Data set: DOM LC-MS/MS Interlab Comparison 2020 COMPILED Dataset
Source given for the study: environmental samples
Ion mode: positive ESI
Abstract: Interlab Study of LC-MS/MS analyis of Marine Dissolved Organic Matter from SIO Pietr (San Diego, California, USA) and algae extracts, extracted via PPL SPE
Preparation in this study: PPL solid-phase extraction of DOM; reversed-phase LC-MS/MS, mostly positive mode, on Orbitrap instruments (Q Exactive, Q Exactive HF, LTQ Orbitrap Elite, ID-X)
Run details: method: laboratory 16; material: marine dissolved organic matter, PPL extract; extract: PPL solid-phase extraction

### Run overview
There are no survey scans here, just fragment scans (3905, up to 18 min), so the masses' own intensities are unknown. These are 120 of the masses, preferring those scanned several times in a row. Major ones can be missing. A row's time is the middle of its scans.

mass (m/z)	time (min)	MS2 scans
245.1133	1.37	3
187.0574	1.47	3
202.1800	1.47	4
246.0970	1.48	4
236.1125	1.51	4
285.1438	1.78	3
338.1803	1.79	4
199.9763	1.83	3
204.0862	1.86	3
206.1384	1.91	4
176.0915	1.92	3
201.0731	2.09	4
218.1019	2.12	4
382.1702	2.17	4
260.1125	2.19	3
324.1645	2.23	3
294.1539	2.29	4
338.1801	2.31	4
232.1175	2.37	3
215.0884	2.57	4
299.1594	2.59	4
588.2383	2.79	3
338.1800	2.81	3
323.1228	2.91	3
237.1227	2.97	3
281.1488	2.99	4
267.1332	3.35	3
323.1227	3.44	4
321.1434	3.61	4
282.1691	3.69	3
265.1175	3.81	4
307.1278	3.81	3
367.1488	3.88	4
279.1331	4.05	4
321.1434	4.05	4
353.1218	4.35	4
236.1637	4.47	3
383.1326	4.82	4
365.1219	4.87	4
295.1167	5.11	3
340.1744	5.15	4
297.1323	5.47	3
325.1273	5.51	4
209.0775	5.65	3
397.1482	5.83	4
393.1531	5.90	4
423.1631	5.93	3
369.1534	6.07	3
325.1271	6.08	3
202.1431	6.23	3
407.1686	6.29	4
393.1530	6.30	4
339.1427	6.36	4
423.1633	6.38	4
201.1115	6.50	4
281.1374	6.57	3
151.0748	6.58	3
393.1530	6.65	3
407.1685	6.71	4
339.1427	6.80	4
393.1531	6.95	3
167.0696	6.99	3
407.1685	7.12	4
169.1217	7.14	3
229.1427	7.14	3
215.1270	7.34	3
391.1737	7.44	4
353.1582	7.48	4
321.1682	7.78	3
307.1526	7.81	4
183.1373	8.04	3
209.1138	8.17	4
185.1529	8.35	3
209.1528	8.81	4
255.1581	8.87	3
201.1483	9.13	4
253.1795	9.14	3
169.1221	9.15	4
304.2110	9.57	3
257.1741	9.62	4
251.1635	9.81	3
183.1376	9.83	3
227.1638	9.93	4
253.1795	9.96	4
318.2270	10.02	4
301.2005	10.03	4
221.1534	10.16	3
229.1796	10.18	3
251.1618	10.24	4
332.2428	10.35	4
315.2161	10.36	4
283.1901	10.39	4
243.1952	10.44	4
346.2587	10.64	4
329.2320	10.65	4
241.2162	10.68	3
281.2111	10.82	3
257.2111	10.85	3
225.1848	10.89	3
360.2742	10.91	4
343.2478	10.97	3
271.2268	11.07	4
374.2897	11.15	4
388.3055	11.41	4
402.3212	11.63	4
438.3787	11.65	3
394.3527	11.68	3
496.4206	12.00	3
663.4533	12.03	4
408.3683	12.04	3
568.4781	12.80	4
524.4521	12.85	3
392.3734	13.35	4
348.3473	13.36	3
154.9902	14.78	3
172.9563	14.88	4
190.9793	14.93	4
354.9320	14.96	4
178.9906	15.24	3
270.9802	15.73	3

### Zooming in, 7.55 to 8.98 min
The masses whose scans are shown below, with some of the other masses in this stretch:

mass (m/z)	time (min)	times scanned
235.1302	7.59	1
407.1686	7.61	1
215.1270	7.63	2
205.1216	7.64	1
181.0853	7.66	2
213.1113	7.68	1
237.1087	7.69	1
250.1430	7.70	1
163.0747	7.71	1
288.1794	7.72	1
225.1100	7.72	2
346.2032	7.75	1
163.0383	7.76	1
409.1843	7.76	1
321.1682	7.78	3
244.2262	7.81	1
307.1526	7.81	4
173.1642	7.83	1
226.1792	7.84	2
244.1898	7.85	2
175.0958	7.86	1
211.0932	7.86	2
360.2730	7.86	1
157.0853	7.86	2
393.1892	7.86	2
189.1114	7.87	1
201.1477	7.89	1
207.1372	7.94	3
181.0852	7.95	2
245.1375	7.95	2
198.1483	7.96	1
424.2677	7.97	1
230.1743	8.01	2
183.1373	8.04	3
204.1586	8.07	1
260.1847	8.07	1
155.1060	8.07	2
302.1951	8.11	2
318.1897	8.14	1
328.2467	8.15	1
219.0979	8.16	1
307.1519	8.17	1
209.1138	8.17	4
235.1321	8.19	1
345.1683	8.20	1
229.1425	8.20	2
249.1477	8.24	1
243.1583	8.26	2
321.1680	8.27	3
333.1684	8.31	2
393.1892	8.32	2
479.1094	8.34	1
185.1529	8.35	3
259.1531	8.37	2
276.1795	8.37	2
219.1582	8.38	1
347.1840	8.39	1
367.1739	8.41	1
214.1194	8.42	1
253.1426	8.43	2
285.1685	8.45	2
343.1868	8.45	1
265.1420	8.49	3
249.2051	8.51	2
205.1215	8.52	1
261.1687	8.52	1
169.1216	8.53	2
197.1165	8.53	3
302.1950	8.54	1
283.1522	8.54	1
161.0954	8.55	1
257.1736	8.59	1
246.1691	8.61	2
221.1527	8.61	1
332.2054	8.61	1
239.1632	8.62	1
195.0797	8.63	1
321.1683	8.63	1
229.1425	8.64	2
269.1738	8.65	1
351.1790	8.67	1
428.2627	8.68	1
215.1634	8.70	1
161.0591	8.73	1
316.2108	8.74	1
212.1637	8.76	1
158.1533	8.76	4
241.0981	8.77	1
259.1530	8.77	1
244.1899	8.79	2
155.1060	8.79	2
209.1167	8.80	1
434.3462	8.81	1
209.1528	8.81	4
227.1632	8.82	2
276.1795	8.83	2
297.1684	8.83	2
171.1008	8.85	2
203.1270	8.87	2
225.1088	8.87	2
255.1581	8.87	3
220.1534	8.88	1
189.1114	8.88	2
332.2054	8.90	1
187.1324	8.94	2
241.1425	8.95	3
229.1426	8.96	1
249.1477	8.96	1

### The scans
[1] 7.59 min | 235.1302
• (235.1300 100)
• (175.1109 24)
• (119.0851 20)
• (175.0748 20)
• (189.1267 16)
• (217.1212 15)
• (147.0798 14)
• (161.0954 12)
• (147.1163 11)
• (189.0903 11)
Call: C12H20NaO3+; most likely C12H20O3 as [M+Na]+. No structure assigned.
Assigned peaks: 235.1300: C12H20NaO3+ precursor; 175.1109: C12H15O+; 161.0954: C11H13O+; 147.1163: C11H15+; 147.0798: C10H11O+; 119.0851: C9H11+

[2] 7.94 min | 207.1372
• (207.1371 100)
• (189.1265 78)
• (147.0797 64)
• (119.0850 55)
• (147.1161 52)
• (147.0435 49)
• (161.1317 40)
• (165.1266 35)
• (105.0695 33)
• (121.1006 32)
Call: Ion formula C13H19O2+; adduct and structure open. A better scan would help confirm this.
Assigned peaks: 207.1371: C13H19O2+ precursor; 189.1265: C13H17O+ (loss of H2O); 165.1266: C11H17O+ (loss of C2H2O); 161.1317: C12H17+ (loss of CH2O2); 147.1161: C11H15+ (loss of C2H4O2); 147.0797: C10H11O+ (loss of C3H8O); 121.1006: C9H13+ (loss of C4H6O2); 119.0850: C9H11+ (loss of C4H8O2); 105.0695: C8H9+

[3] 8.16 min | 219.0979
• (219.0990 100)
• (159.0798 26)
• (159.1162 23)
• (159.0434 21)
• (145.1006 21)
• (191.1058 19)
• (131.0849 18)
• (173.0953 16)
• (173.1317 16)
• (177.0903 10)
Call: C11H16NaO3+; most likely C11H16O3 as [M+Na]+. No structure assigned.
Assigned peaks: 219.0990: C11H16NaO3+ precursor; 177.0903: C11H13O2+; 159.0798: C11H11O+; 145.1006: C11H13+; 131.0849: C10H11+

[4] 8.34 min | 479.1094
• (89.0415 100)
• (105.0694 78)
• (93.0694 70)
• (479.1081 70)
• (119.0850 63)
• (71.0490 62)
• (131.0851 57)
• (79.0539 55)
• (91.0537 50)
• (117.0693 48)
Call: Fragments with one fitting formula: 131.0851 C10H11+, 119.0850 C9H11+, 117.0693 C9H9+, 105.0694 C8H9+, 93.0694 C7H9+, 91.0537 C7H7+, 79.0539 C6H7+. Commonly read as 91.0537 (benzyl or tropylium), though other structures fit. Formula: undetermined. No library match.

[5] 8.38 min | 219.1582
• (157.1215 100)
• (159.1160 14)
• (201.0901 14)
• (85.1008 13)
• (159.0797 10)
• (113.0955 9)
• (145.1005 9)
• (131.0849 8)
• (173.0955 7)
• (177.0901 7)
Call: Tentatively 2-(2-hydroxyethoxy)ethyl heptanoate, CCCCCCC(=O)OCCOCCO or a related isomer (C11H22O4, [M+H]+). Class: Fatty Acyls.
Chance of each structure for C11H22O4 [M+H]+: 2-(2-hydroxyethoxy)ethyl heptanoate, CCCCCCC(=O)OCCOCCO 41%; not listed 59%
Assigned peaks: 157.1215: C9H17O2+ (loss of C2H6O2); 131.0849: C10H11+; 113.0955: C7H13O+; 85.1008: C6H13+

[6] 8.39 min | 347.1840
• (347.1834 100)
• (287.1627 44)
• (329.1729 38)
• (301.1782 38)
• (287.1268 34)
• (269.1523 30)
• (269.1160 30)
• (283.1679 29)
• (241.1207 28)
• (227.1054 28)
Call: Best ion formula, uncertain: C20H27O5+.
Assigned peaks: 347.1834: C20H27O5+ precursor; 329.1729: C20H25O4+ (loss of H2O); 301.1782: C19H25O3+ (loss of CH2O2); 287.1627: C18H23O3+ (loss of C2H4O2); 287.1268: C17H19O4+ (loss of C3H8O); 283.1679: C19H23O2+ (loss of CH2O2 + H2O); 269.1523: C18H21O2+ (loss of C2H6O3); 269.1160: C17H17O3+; 241.1207: C16H17O2+; 227.1054: C15H15O2+

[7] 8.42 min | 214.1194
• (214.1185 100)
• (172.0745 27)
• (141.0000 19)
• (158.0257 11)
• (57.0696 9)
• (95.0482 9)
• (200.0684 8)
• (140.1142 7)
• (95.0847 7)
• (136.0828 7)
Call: Best ion formula, uncertain: C12H17NNaO+. Another ion of the same compound would help confirm this.

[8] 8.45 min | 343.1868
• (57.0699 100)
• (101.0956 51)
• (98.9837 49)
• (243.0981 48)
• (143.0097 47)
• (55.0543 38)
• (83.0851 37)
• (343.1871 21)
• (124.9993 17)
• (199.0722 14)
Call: C14H32O7P+; most likely C14H31O7P as [M+H]+. No structure assigned.
Assigned peaks: 343.1871: C14H32O7P+ precursor; 243.0981: C8H20O6P+; 199.0722: C6H16O5P+; 143.0097: C2H8O5P+; 124.9993: C2H6O4P+; 101.0956: C6H13O+; 98.9837: H4O4P+; 83.0851: C6H11+; 57.0699: C4H9+; 55.0543: C4H7+

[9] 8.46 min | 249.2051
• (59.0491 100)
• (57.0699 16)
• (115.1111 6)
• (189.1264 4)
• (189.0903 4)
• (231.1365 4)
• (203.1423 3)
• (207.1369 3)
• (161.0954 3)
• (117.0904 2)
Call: C13H29O4+; most likely C13H28O4 as [M+H]+. No structure assigned.
Chance of each structure for C13H28O4 [M+H]+: 2-[2-(2-butoxypropoxy)propoxy]propan-1-ol, CCCCOC(C)COC(C)COC(C)CO 6%; 3-[3-(3-butoxypropoxy)propoxy]propan-1-ol, CCCCOCCCOCCCOCCCO 6%; not listed 88%
Assigned peaks: 115.1111: C7H15O+; 59.0491: C3H7O+; 57.0699: C4H9+

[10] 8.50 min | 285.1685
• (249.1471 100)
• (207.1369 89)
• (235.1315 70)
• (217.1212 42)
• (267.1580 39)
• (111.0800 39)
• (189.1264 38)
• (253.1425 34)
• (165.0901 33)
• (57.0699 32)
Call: C15H25O5+; most likely C15H24O5 as [M+H]+. No structure assigned.
Assigned peaks: 267.1580: C15H23O4+ (loss of H2O); 253.1425: C14H21O4+ (loss of CH4O); 249.1471: C15H21O3+ (loss of 2 H2O); 235.1315: C14H19O3+; 217.1212: C14H17O2+; 207.1369: C13H19O2+ (loss of C2H6O3); 189.1264: C13H17O+; 165.0901: C10H13O2+; 111.0800: C7H11O+; 57.0699: C4H9+

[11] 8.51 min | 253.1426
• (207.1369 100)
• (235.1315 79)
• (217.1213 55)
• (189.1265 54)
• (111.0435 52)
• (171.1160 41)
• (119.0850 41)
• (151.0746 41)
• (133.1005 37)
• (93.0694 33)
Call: Ion formula C14H21O4+; adduct and structure open.
Assigned peaks: 235.1315: C14H19O3+ (loss of H2O); 217.1213: C14H17O2+ (loss of 2 H2O); 207.1369: C13H19O2+ (loss of CH2O2); 189.1265: C13H17O+ (loss of CH2O2 + H2O); 171.1160: C13H15+; 151.0746: C9H11O2+; 133.1005: C10H13+; 119.0850: C9H11+; 111.0435: C6H7O2+; 93.0694: C7H9+

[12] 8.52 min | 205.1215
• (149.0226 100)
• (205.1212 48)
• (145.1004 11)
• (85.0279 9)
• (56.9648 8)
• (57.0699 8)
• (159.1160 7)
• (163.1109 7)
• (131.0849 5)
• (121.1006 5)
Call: Ion formula C13H17O2+; adduct and structure open. Some main peaks are unassigned, so the spectrum may be mixed.

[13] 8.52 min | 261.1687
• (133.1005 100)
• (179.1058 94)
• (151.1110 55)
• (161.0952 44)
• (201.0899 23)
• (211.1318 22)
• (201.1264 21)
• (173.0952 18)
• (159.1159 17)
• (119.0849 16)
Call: C13H25O5+; most likely C13H24O5 as [M+H]+. No structure assigned.
Assigned peaks: 211.1318: C12H19O3+; 179.1058: C11H15O2+; 173.0952: C12H13O+; 161.0952: C11H13O+; 159.1159: C12H15+; 151.1110: C10H15O+; 133.1005: C10H13+; 119.0849: C9H11+

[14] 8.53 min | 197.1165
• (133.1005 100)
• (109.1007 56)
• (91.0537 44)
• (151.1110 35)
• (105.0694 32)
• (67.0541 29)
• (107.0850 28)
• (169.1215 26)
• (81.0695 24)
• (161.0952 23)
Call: Ion formula C11H17O3+; adduct and structure open.
Assigned peaks: 169.1215: C10H17O2+ (loss of CO); 161.0952: C11H13O+ (loss of 2 H2O); 151.1110: C10H15O+ (loss of CH2O2); 133.1005: C10H13+ (loss of CH2O2 + H2O); 109.1007: C8H13+ (loss of C3H4O3); 107.0850: C8H11+ (loss of C3H6O3); 105.0694: C8H9+ (loss of C3H8O3); 91.0537: C7H7+; 81.0695: C6H9+; 67.0541: C5H7+

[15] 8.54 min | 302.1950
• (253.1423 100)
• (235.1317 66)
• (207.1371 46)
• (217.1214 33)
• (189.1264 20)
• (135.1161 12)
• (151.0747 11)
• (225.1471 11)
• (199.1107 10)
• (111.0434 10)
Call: Ion formula C15H28NO5+; adduct and structure open.
Assigned peaks: 253.1423: C14H21O4+; 235.1317: C14H19O3+; 225.1471: C13H21O3+ (loss of C2H7NO2); 217.1214: C14H17O2+; 207.1371: C13H19O2+; 199.1107: C14H15O+; 189.1264: C13H17O+; 151.0747: C9H11O2+; 135.1161: C10H15+; 111.0434: C6H7O2+

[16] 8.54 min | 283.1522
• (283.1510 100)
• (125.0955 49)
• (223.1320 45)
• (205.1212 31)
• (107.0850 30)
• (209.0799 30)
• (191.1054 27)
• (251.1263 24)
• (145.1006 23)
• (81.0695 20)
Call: Comes out with scan 13, and together they fit one molecule, C13H24O5, as [M+H]+ there and [M+Na]+ here. From this scan alone: Precursor loses CH4O to 251.1263, C2H4O2 to 223.1320. Formula candidates: C15H23O5+ 0.52. Under C15H23O5+: assigned product ions: 251.1263 C14H19O4+, 223.1320 C13H19O3+, 209.0799 C11H13O4+, 205.1212 C13H17O2+, 191.1054 C12H15O2+, 145.1006 C11H13+, 125.0955 C8H13O+, 107.0850 C8H11+, 81.0695 C6H9+. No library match. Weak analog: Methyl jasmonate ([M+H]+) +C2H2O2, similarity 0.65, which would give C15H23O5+.

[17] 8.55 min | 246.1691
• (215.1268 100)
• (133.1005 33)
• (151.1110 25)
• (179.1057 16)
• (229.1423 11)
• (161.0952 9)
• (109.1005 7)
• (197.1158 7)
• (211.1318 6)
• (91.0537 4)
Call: Ion formula C12H24NO4+; adduct and structure open.
Assigned peaks: 229.1423: C12H21O4+ (loss of NH3); 215.1268: C11H19O4+ (loss of CH5N); 211.1318: C12H19O3+ (loss of H2O + NH3); 197.1158: C11H17O3+; 179.1057: C11H15O2+; 161.0952: C11H13O+; 151.1110: C10H15O+; 133.1005: C10H13+; 109.1005: C8H13+

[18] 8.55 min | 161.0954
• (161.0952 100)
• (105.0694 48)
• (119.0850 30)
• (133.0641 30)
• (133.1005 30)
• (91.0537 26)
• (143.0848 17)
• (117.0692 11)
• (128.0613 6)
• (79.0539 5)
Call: Ion formula C11H13O+; adduct and structure open.
Assigned peaks: 161.0952: C11H13O+ precursor; 143.0848: C11H11+ (loss of H2O); 133.1005: C10H13+ (loss of CO); 133.0641: C9H9O+ (loss of C2H4); 128.0613: C10H8+•; 119.0850: C9H11+ (loss of C2H2O); 117.0692: C9H9+ (loss of C2H4O); 105.0694: C8H9+ (loss of C3H4O); 91.0537: C7H7+ (loss of C4H6O); 79.0539: C6H7+ (loss of C5H6O)

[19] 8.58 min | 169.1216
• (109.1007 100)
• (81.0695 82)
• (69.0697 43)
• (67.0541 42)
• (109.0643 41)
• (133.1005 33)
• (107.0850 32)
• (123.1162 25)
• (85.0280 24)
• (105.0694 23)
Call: Ion formula C10H17O2+; adduct and structure open.
Assigned peaks: 133.1005: C10H13+ (loss of 2 H2O); 123.1162: C9H15+ (loss of CH2O2); 109.1007: C8H13+ (loss of C2H4O2); 109.0643: C7H9O+ (loss of C3H8O); 107.0850: C8H11+ (loss of C2H6O2); 105.0694: C8H9+; 85.0280: C4H5O2+ (loss of C6H12); 81.0695: C6H9+ (loss of C4H8O2); 69.0697: C5H9+; 67.0541: C5H7+

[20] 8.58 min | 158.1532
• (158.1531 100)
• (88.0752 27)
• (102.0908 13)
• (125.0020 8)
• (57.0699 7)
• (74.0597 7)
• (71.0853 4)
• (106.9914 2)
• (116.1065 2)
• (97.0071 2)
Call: C9H20NO+; most likely C9H19NO as [M+H]+. No structure assigned.
Chance of each structure for C9H19NO [M+H]+: Nonanamide, CCCCCCCCC(N)=O 32%; not listed 68%
Assigned peaks: 158.1531: C9H20NO+ precursor; 116.1065: C6H14NO+ (loss of C3H6); 102.0908: C5H12NO+ (loss of C4H8); 88.0752: C4H10NO+ (loss of C5H10); 74.0597: C3H8NO+ (loss of C6H12); 71.0853: C5H11+ (loss of C4H9NO); 57.0699: C4H9+

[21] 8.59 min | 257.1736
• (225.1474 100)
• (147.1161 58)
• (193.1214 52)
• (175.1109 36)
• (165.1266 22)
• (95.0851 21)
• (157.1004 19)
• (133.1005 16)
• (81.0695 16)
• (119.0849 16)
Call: C14H25O4+; most likely C14H24O4 as [M+H]+. No structure assigned.
Chance of each structure for C14H24O4 [M+H]+: dimethyl dodec-3-enedioate, COC(=O)CC=CCCCCCCCC(=O)OC 16%; not listed 84%
Assigned peaks: 225.1474: C13H21O3+ (loss of CH4O); 193.1214: C12H17O2+; 175.1109: C12H15O+; 165.1266: C11H17O+ (loss of C3H8O3); 157.1004: C12H13+; 147.1161: C11H15+; 133.1005: C10H13+; 119.0849: C9H11+; 95.0851: C7H11+; 81.0695: C6H9+

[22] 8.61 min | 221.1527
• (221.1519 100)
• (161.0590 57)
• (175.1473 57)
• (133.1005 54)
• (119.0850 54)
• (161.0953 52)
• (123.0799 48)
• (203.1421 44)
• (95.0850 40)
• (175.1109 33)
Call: Comes out with scan 21, and together they fit one molecule, C14H24O4, as [M+H]+ there and [M+H-2H2O]+ here. That would make the ion C14H21O2+.
Assigned peaks: 221.1519: C14H21O2+ precursor; 203.1421: C14H19O+ (loss of H2O); 175.1473: C13H19+ (loss of CH2O2); 175.1109: C12H15O+ (loss of C2H6O); 161.0953: C11H13O+ (loss of C3H8O); 133.1005: C10H13+ (loss of C4H8O2); 123.0799: C8H11O+ (loss of C6H10O); 119.0850: C9H11+; 95.0850: C7H11+

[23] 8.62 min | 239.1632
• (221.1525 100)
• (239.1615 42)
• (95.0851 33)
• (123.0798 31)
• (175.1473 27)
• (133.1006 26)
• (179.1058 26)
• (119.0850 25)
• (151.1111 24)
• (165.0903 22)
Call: Ion formula C14H23O3+; adduct and structure open.
Assigned peaks: 239.1615: C14H23O3+ precursor; 221.1525: C14H21O2+ (loss of H2O); 179.1058: C11H15O2+ (loss of C3H8O); 175.1473: C13H19+ (loss of CH2O2 + H2O); 165.0903: C10H13O2+ (loss of C4H10O); 151.1111: C10H15O+ (loss of C4H8O2); 133.1006: C10H13+; 123.0798: C8H11O+; 119.0850: C9H11+; 95.0851: C7H11+

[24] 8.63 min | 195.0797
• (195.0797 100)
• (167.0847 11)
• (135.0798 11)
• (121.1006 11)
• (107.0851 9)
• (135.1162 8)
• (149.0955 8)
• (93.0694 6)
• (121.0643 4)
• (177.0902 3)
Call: Best ion formula, uncertain: C14H11O+.

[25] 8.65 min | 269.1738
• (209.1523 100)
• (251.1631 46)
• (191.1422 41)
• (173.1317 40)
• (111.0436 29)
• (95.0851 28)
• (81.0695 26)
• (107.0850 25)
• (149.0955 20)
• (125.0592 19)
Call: C15H25O4+; most likely C15H24O4 as [M+H]+. No structure assigned.
Assigned peaks: 251.1631: C15H23O3+ (loss of H2O); 209.1523: C13H21O2+ (loss of C2H4O2); 191.1422: C13H19O+ (loss of C2H6O3); 173.1317: C13H17+; 149.0955: C10H13O+; 125.0592: C7H9O2+; 111.0436: C6H7O2+; 107.0850: C8H11+; 95.0851: C7H11+; 81.0695: C6H9+

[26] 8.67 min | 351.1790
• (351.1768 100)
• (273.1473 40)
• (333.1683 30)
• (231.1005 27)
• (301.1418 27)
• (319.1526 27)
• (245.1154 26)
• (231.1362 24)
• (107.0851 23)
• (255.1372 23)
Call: C19H27O6+; most likely C19H26O6 as [M+H]+. No structure assigned.
Assigned peaks: 351.1768: C19H27O6+ precursor; 333.1683: C19H25O5+ (loss of H2O); 319.1526: C18H23O5+ (loss of CH4O); 301.1418: C18H21O4+; 273.1473: C17H21O3+ (loss of C2H6O3); 255.1372: C17H19O2+; 245.1154: C15H17O3+; 231.1362: C15H19O2+; 231.1005: C14H15O3+; 107.0851: C8H11+

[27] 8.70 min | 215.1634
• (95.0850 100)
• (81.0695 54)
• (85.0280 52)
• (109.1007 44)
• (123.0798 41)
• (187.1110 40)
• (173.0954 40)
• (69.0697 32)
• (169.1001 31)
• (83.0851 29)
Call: C12H23O3+; most likely C12H22O3 as [M+H]+. No structure assigned.
Assigned peaks: 109.1007: C8H13+; 95.0850: C7H11+; 85.0280: C4H5O2+; 83.0851: C6H11+; 81.0695: C6H9+; 69.0697: C5H9+

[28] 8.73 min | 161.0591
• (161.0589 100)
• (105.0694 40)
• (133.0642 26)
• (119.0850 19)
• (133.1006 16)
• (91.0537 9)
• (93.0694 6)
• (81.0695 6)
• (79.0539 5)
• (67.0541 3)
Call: Ion formula C10H9O2+; adduct and structure open.
Chance of each structure: 2-Methoxycinnamic acid, COc1ccccc1C=CC(=O)O as [M+H-H2O]+ 35%; 6-Methylcoumarin, Cc1ccc2oc(=O)ccc2c1 as [M+H]+ 3%; not listed 62%
Assigned peaks: 161.0589: C10H9O2+ precursor; 133.0642: C9H9O+ (loss of CO); 105.0694: C8H9+ (loss of C2O2); 91.0537: C7H7+ (loss of C3H2O2); 79.0539: C6H7+ (loss of C4H2O2)

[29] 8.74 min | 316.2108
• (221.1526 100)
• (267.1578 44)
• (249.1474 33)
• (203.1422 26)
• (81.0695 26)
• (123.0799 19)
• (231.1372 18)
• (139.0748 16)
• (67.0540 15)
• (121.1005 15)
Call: Ion formula C16H30NO5+; adduct and structure open.
Assigned peaks: 267.1578: C15H23O4+; 249.1474: C15H21O3+; 231.1372: C15H19O2+; 221.1526: C14H21O2+; 203.1422: C14H19O+; 139.0748: C8H11O2+; 123.0799: C8H11O+; 121.1005: C9H13+; 81.0695: C6H9+; 67.0540: C5H7+

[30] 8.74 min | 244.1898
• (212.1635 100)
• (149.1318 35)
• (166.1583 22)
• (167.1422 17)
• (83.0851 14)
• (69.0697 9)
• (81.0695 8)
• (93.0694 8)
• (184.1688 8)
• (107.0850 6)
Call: C13H26NO3+; most likely C13H25NO3 as [M+H]+. No structure assigned.
Assigned peaks: 212.1635: C12H22NO2+ (loss of CH4O); 184.1688: C11H22NO+ (loss of C2H4O2); 167.1422: C11H19O+ (loss of C2H7NO2); 166.1583: C11H20N+ (loss of C2H6O3); 149.1318: C11H17+; 107.0850: C8H11+; 93.0694: C7H9+; 83.0851: C6H11+; 81.0695: C6H9+; 69.0697: C5H9+

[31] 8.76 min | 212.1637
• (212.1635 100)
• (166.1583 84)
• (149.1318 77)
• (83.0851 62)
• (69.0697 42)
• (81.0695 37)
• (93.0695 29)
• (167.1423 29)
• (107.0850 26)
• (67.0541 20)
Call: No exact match. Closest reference: Dodecanedioic acid, O=C(O)CCCCCCCCCCC(=O)O ([M+H-H2O]+ 213.1485), shifted by -0.9840 (+HN -O). (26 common, 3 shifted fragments) Ion formula C12H22NO2+. The formula is firmer than the structure.
Assigned peaks: 212.1635: C12H22NO2+ precursor; 167.1423: C11H19O+ (loss of CH3NO); 166.1583: C11H20N+ (loss of CH2O2); 149.1318: C11H17+ (loss of CH5NO2); 107.0850: C8H11+; 93.0695: C7H9+; 83.0851: C6H11+; 81.0695: C6H9+; 69.0697: C5H9+; 67.0541: C5H7+

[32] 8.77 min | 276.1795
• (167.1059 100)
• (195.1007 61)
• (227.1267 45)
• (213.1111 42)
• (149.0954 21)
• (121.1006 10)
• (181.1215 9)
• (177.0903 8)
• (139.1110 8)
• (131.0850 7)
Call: C13H26NO5+; most likely C13H22O5 as [M+NH4]+. No structure assigned.
Chance of each structure for C13H22O5 [M+NH4]+: dimethyl 4-oxoundecanedioate, COC(=O)CCCCCCC(=O)CCC(=O)OC 43%; dimethyl 6-oxoundecanedioate, COC(=O)CCCCC(=O)CCCCC(=O)OC 9%; dimethyl 5-oxoundecanedioate, COC(=O)CCCCCC(=O)CCCC(=O)OC 6%; dimethyl 2-(4-oxobutyl)heptanedioate, COC(=O)CCCCC(CCCC=O)C(=O)OC 6%; not listed 36%
Assigned peaks: 227.1267: C12H19O4+; 213.1111: C11H17O4+; 195.1007: C11H15O3+; 181.1215: C11H17O2+; 177.0903: C11H13O2+; 167.1059: C10H15O2+; 149.0954: C10H13O+; 139.1110: C9H15O+; 131.0850: C10H11+; 121.1006: C9H13+

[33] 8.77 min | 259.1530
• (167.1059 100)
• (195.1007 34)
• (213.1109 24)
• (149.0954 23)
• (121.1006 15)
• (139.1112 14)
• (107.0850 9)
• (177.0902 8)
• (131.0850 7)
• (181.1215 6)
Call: Elutes with scan 32, and together they fit one molecule, C13H22O5, as [M+NH4]+ there and [M+H]+ here. Tentatively dimethyl 4-oxoundecanedioate, COC(=O)CCCCCCC(=O)CCC(=O)OC or a related isomer (C13H22O5, [M+H]+).
Assigned peaks: 213.1109: C11H17O4+ (loss of C2H6O); 195.1007: C11H15O3+; 181.1215: C11H17O2+ (loss of C2H6O3); 177.0902: C11H13O2+; 167.1059: C10H15O2+ (loss of C3H8O3); 149.0954: C10H13O+; 139.1112: C9H15O+; 131.0850: C10H11+; 121.1006: C9H13+; 107.0850: C8H11+

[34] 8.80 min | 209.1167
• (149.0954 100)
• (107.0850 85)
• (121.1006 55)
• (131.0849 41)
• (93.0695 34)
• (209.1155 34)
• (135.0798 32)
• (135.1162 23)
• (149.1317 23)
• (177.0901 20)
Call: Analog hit: Dihydrojasmonic Acid | CCCCCC1C(=O)CCC1CC(=O)O | [M+H-2H2O]+ | delta +31.9898 | +O2. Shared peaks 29, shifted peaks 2. Ion formula C12H17O3+. The formula is firmer than the structure.
Assigned peaks: 209.1155: C12H17O3+ precursor; 149.0954: C10H13O+ (loss of C2H4O2); 135.1162: C10H15+ (loss of C2H2O3); 135.0798: C9H11O+ (loss of C3H6O2); 131.0849: C10H11+ (loss of C2H6O3); 121.1006: C9H13+ (loss of C3H4O3); 107.0850: C8H11+; 93.0695: C7H9+

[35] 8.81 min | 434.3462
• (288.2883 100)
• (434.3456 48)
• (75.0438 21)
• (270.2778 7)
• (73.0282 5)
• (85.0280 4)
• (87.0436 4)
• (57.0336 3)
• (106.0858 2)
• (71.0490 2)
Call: Ion formula C23H48NO6+; adduct and structure open.
Assigned peaks: 434.3456: C23H48NO6+ precursor; 288.2883: C17H38NO2+; 270.2778: C17H36NO+; 85.0280: C4H5O2+; 75.0438: C3H7O2+; 73.0282: C3H5O2+

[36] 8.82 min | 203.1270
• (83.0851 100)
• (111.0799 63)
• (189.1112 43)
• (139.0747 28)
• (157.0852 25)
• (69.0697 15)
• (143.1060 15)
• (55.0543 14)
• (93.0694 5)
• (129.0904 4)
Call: C10H19O4+; most likely C10H18O4 as [M+H]+. No structure assigned. Class: Fatty Acyls.
Chance of each structure for C10H18O4 [M+H]+: 8-ethoxy-8-oxooctanoic acid, CCOC(=O)CCCCCCC(=O)O 18%; Dimethyl suberate, COC(=O)CCCCCCC(=O)OC 13%; Sebacic acid, O=C(O)CCCCCCCCC(=O)O 9%; COC(=O)CCCCCCCC(=O)O 8%; not listed 52%
Assigned peaks: 189.1112: C9H17O4+ (loss of CH2); 157.0852: C8H13O3+ (loss of C2H6O); 143.1060: C8H15O2+ (loss of C2H4O2); 139.0747: C8H11O2+; 129.0904: C7H13O2+ (loss of C3H6O2); 111.0799: C7H11O+ (loss of C3H8O3); 93.0694: C7H9+; 83.0851: C6H11+; 69.0697: C5H9+; 55.0543: C4H7+

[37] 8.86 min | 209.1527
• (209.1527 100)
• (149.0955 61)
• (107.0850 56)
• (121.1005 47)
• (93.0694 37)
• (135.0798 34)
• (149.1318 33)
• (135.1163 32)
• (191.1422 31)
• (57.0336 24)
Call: Ion formula C13H21O2+; adduct and structure open.
Assigned peaks: 209.1527: C13H21O2+ precursor; 191.1422: C13H19O+ (loss of H2O); 149.1318: C11H17+ (loss of C2H4O2); 149.0955: C10H13O+ (loss of C3H8O); 135.1163: C10H15+ (loss of C3H6O2); 135.0798: C9H11O+ (loss of C4H10O); 121.1005: C9H13+ (loss of C4H8O2); 107.0850: C8H11+; 93.0694: C7H9+; 57.0336: C3H5O+

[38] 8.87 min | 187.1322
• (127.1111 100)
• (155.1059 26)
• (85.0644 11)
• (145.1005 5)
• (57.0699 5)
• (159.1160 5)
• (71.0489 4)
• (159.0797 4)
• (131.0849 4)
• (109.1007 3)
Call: C10H19O3+; most likely C10H18O3 as [M+H]+. No structure assigned.
Chance of each structure for C10H18O3 [M+H]+: methyl 5-oxononanoate, CCCCC(=O)CCCC(=O)OC (in silico) 11%; not listed 89%
Assigned peaks: 155.1059: C9H15O2+ (loss of CH4O); 127.1111: C8H15O+ (loss of C2H4O2); 85.0644: C5H9O+; 71.0489: C4H7O+; 57.0699: C4H9+

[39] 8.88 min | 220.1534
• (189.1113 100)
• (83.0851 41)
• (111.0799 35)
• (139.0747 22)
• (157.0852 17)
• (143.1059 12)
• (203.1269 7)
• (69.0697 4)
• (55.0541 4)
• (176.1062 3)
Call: Appears at about the same time as scan 36, and together they fit one molecule, C10H18O4, as [M+H]+ there and [M+NH4]+ here. So this ion is probably C10H22NO4+.
Chance of each structure for C10H18O4 [M+NH4]+: Dimethyl suberate, COC(=O)CCCCCCC(=O)OC 25%; COC(=O)CCCCCCCC(=O)O 4%; Sebacic acid, O=C(O)CCCCCCCCC(=O)O 3%; not listed 68%
Assigned peaks: 203.1269: C10H19O4+ (loss of NH3); 189.1113: C9H17O4+ (loss of CH5N); 157.0852: C8H13O3+; 143.1059: C8H15O2+ (loss of C2H7NO2); 139.0747: C8H11O2+; 111.0799: C7H11O+; 83.0851: C6H11+; 69.0697: C5H9+; 55.0541: C4H7+

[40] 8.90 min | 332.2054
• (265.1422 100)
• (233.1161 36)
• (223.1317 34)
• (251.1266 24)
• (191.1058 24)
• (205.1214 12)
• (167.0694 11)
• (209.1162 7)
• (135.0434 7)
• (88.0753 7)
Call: C16H30NO6+; most likely C16H26O6 as [M+NH4]+. No structure assigned.
Assigned peaks: 265.1422: C15H21O4+; 251.1266: C14H19O4+; 233.1161: C14H17O3+; 223.1317: C13H19O3+; 205.1214: C13H17O2+; 167.0694: C9H11O3+; 135.0434: C8H7O2+

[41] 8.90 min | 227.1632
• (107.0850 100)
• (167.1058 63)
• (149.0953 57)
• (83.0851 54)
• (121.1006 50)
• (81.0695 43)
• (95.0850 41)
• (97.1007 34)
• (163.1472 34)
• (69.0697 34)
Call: Ion formula C13H23O3+; adduct and structure open.
Assigned peaks: 167.1058: C10H15O2+ (loss of C3H8O); 163.1472: C12H19+ (loss of CH2O2 + H2O); 149.0953: C10H13O+; 121.1006: C9H13+; 107.0850: C8H11+; 97.1007: C7H13+; 95.0850: C7H11+; 83.0851: C6H11+; 81.0695: C6H9+; 69.0697: C5H9+

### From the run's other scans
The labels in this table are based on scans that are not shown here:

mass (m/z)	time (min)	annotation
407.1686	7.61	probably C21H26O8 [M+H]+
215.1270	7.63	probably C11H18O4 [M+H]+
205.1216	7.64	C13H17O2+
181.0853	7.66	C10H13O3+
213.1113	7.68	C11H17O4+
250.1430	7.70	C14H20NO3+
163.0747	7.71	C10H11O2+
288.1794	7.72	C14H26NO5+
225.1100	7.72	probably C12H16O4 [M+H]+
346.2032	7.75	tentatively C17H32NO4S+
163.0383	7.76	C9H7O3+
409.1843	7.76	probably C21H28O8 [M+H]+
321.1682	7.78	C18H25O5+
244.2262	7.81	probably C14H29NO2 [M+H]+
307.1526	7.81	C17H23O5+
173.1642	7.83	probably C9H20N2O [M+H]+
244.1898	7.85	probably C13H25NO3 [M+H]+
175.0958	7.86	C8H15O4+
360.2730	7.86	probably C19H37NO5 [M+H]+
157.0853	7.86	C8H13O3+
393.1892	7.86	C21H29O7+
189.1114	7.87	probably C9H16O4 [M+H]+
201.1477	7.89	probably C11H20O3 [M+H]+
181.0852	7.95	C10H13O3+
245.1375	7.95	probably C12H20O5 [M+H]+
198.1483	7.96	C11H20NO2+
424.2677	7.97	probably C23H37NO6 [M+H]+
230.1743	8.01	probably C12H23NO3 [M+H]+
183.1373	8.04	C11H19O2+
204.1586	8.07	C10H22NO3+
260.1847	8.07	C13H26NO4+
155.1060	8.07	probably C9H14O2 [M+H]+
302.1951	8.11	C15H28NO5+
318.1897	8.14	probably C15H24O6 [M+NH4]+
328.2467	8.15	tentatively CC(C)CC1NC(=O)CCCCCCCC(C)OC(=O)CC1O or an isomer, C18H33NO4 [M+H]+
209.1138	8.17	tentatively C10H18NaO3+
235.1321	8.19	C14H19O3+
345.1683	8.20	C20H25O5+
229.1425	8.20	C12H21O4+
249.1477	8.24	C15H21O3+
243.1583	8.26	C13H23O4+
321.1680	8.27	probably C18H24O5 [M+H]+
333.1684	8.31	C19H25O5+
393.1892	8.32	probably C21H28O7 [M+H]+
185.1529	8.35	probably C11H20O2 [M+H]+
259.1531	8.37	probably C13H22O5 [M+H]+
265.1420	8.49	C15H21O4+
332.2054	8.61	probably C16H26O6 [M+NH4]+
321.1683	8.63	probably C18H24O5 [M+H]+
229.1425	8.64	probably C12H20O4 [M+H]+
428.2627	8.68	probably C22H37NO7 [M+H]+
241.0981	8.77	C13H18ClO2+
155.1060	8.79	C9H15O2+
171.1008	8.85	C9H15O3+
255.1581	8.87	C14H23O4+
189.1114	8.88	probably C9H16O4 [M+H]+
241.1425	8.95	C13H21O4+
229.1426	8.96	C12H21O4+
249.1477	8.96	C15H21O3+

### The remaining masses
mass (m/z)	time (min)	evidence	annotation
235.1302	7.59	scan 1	probably C12H20O3 [M+Na]+
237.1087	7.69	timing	probably [M+Na]+ of the molecule that gives 215.1270 (C11H18O4)
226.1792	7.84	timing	probably [M+H-H2O]+ of the molecule that gives 244.1898 (C13H25NO3)
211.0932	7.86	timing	probably [M+Na]+ of the molecule that gives 189.1114 (C9H16O4)
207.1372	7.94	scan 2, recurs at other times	probably C13H19O2+ (perhaps background, or a peak's tail)
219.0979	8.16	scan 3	probably C11H16O3 [M+Na]+
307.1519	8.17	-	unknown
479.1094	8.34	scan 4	unknown
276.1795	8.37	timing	probably [M+NH4]+ of the molecule that gives 259.1531 (C13H22O5)
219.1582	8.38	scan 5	tentatively 2-(2-hydroxyethoxy)ethyl heptanoate or an isomer, C11H22O4 [M+H]+, usually a lab contaminant
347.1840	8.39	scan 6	tentatively C20H27O5+
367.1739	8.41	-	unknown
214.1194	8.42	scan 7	tentatively C12H17NNaO+
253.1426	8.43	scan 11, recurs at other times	C14H21O4+ (perhaps background, or a peak's tail)
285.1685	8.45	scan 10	probably C15H24O5 [M+H]+
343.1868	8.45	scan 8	probably C14H31O7P [M+H]+
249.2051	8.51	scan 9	probably C13H28O4 [M+H]+
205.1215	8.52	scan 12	probably C13H17O2+ (the spectrum may be mixed)
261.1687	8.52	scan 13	probably C13H24O5 [M+H]+
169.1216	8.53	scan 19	C10H17O2+
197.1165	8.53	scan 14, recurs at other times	C11H17O3+ (perhaps background, or a peak's tail)
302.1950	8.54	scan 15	C15H28NO5+
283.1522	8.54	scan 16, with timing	probably [M+Na]+ of the molecule that gives 261.1687 (C13H24O5)
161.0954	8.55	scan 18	C11H13O+
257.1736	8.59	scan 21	probably C14H24O4 [M+H]+
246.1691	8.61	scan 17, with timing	probably [M+NH4]+ of the molecule that gives 229.1425 (C12H20O4)
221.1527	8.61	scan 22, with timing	probably [M+H-2H2O]+ of the molecule that gives 257.1736 (C14H24O4)
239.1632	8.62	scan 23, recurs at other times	C14H23O3+ (perhaps background, or a peak's tail)
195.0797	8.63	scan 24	tentatively C14H11O+
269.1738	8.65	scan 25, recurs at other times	probably C15H24O4 [M+H]+ (perhaps background, or a peak's tail)
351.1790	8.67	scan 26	probably C19H26O6 [M+H]+
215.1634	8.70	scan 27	probably C12H22O3 [M+H]+
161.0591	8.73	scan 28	C10H9O2+
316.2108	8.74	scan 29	C16H30NO5+
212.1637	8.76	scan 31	C12H22NO2+
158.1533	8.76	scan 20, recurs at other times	probably C9H19NO [M+H]+ (perhaps background, or a peak's tail)
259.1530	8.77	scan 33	tentatively dimethyl 4-oxoundecanedioate or an isomer, C13H22O5 [M+H]+
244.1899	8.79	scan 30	probably C13H25NO3 [M+H]+
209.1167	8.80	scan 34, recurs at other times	C12H17O3+ (perhaps background, or a peak's tail)
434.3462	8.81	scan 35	C23H48NO6+
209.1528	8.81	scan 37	C13H21O2+
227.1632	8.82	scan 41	C13H23O3+
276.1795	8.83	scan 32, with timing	probably [M+NH4]+ of the molecule that gives 259.1530 (tentatively dimethyl 4-oxoundecanedioate or an isomer)
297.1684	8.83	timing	probably [M+H-H2O]+ of the molecule that gives 332.2054 (C16H26O6)
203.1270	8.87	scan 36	probably C10H18O4 [M+H]+
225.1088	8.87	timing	probably [M+Na]+ of the molecule that gives 203.1270 (C10H18O4)
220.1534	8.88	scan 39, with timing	probably [M+NH4]+ of the molecule that gives 203.1270 (C10H18O4)
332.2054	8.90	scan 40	probably C16H26O6 [M+NH4]+
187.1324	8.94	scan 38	probably C10H18O3 [M+H]+

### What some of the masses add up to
- At 7.63 min, 2 masses probably come from one molecule, C11H18O4: 215.1270 [M+H]+ and 237.1087 [M+Na]+.
- At 7.85 min, 2 masses probably come from one molecule, C13H25NO3: 244.1898 [M+H]+ and 226.1792 [M+H-H2O]+.
- At 7.87 min, 2 masses probably come from one molecule, C9H16O4: 189.1114 [M+H]+ and 211.0932 [M+Na]+.
- At 8.37 min, 2 masses probably come from one molecule, C13H22O5: 259.1531 [M+H]+ and 276.1795 [M+NH4]+.
- At 8.52 min, 2 masses probably come from one molecule, C13H24O5: 261.1687 [M+H]+ and 283.1522 [M+Na]+.
- At 8.59 min, 2 masses probably come from one molecule, C14H24O4: 257.1736 [M+H]+ and 221.1527 [M+H-2H2O]+.
- At 8.64 min, 2 masses probably come from one molecule, C12H20O4: 229.1425 [M+H]+ and 246.1691 [M+NH4]+.
- At 8.77 min, 2 masses probably come from one molecule, tentatively dimethyl 4-oxoundecanedioate or an isomer (C13H22O5): 259.1530 [M+H]+ and 276.1795 [M+NH4]+.
- At 8.87 min, 3 masses probably come from one molecule, C10H18O4: 203.1270 [M+H]+, 225.1088 [M+Na]+ and 220.1534 [M+NH4]+.
- At 8.90 min, 2 masses probably come from one molecule, C16H26O6: 332.2054 [M+NH4]+ and 297.1684 [M+H-H2O]+.